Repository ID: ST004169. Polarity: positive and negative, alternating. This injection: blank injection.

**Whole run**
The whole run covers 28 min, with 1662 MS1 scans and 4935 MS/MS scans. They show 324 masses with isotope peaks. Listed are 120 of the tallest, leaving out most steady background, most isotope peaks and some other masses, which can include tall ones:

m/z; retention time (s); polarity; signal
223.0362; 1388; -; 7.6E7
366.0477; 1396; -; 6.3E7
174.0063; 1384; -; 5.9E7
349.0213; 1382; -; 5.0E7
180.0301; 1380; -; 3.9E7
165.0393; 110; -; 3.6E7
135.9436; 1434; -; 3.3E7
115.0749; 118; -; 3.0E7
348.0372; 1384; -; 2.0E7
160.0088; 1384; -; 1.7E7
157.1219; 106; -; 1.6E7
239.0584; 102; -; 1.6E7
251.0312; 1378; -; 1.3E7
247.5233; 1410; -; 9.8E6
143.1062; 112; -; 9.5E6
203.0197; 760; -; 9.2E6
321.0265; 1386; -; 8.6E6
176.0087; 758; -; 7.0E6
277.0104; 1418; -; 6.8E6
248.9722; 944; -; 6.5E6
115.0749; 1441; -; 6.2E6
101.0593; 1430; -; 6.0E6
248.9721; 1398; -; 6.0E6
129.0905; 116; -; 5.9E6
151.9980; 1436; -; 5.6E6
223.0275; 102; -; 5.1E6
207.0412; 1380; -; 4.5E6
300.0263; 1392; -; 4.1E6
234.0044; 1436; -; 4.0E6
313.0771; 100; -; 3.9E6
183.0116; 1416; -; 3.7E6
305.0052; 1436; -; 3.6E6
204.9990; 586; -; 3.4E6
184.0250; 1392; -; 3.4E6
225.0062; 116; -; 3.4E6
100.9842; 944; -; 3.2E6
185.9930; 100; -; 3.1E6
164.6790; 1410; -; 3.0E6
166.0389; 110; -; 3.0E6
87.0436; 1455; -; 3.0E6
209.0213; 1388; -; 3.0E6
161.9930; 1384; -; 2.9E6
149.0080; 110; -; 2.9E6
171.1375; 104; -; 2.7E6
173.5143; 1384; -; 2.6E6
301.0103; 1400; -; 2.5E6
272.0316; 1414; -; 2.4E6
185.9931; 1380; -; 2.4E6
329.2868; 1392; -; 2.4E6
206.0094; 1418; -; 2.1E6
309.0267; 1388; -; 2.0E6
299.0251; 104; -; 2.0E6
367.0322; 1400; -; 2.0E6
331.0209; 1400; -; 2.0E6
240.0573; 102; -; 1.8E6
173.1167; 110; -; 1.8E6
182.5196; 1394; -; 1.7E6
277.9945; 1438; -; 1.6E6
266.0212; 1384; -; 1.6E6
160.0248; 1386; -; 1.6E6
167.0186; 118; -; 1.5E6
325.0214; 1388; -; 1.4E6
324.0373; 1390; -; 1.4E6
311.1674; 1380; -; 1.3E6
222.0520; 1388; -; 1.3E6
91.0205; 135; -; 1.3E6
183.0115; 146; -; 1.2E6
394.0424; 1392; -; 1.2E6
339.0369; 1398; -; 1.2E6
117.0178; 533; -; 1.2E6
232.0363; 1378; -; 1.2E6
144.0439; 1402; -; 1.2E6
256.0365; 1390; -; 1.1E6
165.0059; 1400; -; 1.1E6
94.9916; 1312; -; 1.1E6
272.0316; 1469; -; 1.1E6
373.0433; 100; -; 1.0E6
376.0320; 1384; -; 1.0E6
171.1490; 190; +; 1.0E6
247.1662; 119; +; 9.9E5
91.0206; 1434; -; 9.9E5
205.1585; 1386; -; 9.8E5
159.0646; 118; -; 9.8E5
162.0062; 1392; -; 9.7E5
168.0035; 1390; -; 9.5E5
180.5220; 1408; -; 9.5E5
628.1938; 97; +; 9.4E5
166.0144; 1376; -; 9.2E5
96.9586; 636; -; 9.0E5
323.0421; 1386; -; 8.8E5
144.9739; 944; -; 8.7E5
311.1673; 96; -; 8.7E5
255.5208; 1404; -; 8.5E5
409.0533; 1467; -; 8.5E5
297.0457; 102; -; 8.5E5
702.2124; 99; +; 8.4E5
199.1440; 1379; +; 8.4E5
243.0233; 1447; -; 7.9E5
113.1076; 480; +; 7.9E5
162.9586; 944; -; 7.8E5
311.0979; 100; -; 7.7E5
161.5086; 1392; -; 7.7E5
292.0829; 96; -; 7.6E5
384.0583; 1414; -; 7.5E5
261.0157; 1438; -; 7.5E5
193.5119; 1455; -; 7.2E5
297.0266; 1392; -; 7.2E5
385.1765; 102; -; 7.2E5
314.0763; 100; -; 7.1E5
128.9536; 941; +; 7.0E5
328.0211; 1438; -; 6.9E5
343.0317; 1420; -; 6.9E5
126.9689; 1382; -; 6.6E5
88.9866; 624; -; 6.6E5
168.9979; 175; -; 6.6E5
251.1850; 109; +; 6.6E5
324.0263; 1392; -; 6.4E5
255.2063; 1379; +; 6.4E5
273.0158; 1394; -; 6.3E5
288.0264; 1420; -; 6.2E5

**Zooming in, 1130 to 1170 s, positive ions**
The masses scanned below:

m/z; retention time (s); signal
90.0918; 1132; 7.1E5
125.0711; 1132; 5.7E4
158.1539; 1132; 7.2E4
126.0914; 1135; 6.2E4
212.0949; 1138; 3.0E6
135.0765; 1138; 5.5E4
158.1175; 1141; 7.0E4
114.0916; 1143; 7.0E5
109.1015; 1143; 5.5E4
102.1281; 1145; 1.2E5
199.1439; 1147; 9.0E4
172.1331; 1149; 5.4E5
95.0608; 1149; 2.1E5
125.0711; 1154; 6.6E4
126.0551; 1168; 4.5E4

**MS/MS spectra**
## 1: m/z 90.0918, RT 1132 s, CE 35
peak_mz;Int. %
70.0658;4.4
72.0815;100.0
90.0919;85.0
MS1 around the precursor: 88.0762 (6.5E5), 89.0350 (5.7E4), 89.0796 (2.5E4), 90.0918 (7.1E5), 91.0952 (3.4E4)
Precursor loses H2O to 72.0815. [M+H]+ of C4H11NO; a weak lead is Dimethylethanolamine, CN(C)CCO or something close to it. Likely class: Organonitrogen compounds.
Structure candidates for C4H11NO [M+H]+, most likely first: 0.45 Dimethylethanolamine, CN(C)CCO | 0.55 none of these

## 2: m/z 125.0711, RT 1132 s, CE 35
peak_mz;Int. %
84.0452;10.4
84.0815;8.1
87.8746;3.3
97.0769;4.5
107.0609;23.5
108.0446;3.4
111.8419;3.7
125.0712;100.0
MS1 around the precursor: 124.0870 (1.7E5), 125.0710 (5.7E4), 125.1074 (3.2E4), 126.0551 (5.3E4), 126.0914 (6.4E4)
The ion is C6H9N2O+.

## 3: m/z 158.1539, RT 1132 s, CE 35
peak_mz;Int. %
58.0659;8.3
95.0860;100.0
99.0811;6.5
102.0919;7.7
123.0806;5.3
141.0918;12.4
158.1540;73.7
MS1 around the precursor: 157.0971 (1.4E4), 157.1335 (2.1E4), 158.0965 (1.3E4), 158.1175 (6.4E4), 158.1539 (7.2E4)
The ion is C9H20NO+.

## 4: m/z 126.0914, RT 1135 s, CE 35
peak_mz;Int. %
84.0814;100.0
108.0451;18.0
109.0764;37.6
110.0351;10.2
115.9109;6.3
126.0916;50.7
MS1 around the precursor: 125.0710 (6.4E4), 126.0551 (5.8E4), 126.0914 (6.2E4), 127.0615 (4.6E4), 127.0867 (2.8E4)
Precursor loses C2H2O to 84.0814. Best ion formula, uncertain: C7H12NO+. The spectrum may be mixed.

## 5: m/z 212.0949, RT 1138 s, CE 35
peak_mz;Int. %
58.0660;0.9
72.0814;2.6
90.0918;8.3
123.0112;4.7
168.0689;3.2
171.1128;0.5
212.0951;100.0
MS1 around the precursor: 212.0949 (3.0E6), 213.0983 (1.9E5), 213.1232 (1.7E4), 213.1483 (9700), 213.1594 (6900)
The ion is C7H18NO4S+. Likely class: Organic sulfonic acids and derivatives.

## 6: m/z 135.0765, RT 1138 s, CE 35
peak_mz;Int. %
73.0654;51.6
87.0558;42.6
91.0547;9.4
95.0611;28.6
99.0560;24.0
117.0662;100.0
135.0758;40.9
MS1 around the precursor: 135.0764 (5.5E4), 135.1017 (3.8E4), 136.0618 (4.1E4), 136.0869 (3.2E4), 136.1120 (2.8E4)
Precursor loses H2O to 117.0662, 2 H2O to 99.0560. Ion C4H11N2O3+, likely [M+H]+ of C4H10N2O3; structure open.

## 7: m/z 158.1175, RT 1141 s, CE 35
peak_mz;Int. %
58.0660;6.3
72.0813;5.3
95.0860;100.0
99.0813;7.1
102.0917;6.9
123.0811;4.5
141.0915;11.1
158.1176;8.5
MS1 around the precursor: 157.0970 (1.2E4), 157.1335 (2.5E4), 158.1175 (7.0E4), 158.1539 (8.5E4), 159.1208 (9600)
The ion is C8H16NO2+.
Structure candidates for C8H15NO2 [M+H]+, most likely first: 0.25 tranexamic acid, NCC1CCC(C(=O)O)CC1 | 0.75 none of these

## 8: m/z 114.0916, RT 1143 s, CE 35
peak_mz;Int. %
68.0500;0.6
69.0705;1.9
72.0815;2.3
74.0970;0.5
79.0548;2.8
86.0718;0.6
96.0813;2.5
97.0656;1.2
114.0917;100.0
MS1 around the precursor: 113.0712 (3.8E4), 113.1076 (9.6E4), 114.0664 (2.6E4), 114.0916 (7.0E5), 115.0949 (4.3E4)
Precursor loses H2O to 96.0813, H2O + NH3 to 79.0548, C2H2O to 72.0815, CH3NO to 69.0705. Likely Caprolactam, OC1=NCCCCC1 (C6H11NO, [M+H]+).
Structure candidates for C6H11NO [M+H]+, most likely first: 0.71 Caprolactam, OC1=NCCCCC1 | 0.29 none of these

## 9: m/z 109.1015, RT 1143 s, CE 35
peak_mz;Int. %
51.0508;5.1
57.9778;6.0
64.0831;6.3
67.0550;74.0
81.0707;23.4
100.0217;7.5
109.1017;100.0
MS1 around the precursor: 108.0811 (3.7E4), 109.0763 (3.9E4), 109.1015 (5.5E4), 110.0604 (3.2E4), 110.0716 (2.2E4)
The ion is C8H13+.
Structure candidates for C8H12 [M+H]+, most likely first: 0.08 1-buta-1,3-dienyl-2-methylcyclopropane, C=CC=CC1CC1C | 0.06 3-ethenylhexa-1,4-diene, C=CC(C=C)C=CC | 0.86 none of these

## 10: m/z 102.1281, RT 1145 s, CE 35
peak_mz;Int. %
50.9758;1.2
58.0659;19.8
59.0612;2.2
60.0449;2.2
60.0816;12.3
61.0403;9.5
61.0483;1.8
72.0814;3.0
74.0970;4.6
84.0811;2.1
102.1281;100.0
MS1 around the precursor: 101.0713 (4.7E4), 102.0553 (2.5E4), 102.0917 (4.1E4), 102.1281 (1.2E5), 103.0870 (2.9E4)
The ion is C6H16N+. Likely class: Organonitrogen compounds.

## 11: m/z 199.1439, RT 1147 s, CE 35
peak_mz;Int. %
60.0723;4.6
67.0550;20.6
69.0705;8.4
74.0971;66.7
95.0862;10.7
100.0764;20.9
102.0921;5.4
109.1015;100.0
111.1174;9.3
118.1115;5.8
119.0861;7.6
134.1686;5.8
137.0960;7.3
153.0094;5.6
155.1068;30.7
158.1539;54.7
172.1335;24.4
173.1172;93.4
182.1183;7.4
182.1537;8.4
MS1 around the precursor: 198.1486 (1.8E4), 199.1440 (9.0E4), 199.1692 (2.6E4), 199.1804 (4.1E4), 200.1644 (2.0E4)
The ion is C10H19N2O2+.

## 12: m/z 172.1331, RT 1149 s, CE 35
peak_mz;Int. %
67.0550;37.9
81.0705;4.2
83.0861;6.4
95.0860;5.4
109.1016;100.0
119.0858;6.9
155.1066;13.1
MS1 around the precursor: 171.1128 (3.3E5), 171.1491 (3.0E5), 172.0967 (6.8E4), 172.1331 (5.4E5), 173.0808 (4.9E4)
The ion is C9H18NO2+.

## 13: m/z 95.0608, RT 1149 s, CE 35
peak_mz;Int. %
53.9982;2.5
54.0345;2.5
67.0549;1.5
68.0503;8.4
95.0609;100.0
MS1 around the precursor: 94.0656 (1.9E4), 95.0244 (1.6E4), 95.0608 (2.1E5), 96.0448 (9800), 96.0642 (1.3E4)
The ion is C5H7N2+.

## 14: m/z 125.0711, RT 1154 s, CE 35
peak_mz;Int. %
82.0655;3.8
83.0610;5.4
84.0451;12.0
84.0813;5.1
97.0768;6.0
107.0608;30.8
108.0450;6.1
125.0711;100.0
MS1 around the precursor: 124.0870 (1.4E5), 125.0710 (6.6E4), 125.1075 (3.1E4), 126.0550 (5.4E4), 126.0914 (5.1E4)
The ion is C6H9N2O+.

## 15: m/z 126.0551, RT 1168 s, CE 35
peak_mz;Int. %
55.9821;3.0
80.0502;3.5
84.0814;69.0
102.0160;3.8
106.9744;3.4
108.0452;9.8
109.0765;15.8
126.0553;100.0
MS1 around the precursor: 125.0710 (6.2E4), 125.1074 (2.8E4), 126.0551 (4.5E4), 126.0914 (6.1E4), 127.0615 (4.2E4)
Ion C6H8NO2+, likely [M+H]+ of C6H7NO2; structure open. The spectrum may be mixed.

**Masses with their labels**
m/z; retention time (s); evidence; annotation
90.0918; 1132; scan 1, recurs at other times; tentatively Dimethylethanolamine or an isomer, C4H11NO [M+H]+ (perhaps background, or a peak's tail)
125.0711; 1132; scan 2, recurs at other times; C6H9N2O+ (perhaps background, or a peak's tail)
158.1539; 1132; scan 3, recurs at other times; C9H20NO+ (perhaps background, or a peak's tail)
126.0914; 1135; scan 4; tentatively C7H12NO+ (the spectrum may be mixed)
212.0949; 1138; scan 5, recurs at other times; C7H18NO4S+ (perhaps background, or a peak's tail)
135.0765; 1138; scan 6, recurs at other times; probably C4H10N2O3 [M+H]+ (perhaps background, or a peak's tail)
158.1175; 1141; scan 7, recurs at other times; C8H16NO2+ (perhaps background, or a peak's tail)
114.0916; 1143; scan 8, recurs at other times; likely Caprolactam, C6H11NO [M+H]+, usually a lab contaminant (perhaps background, or a peak's tail)
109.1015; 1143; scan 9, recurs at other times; C8H13+ (perhaps background, or a peak's tail)
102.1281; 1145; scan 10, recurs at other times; C6H16N+ (perhaps background, or a peak's tail)
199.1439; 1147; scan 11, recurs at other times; C10H19N2O2+ (perhaps background, or a peak's tail)
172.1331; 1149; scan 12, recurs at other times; C9H18NO2+ (perhaps background, or a peak's tail)
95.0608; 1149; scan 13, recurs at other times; C5H7N2+ (perhaps background, or a peak's tail)
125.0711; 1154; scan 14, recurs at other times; C6H9N2O+ (perhaps background, or a peak's tail)
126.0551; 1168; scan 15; probably C6H7NO2 [M+H]+ (the spectrum may be mixed)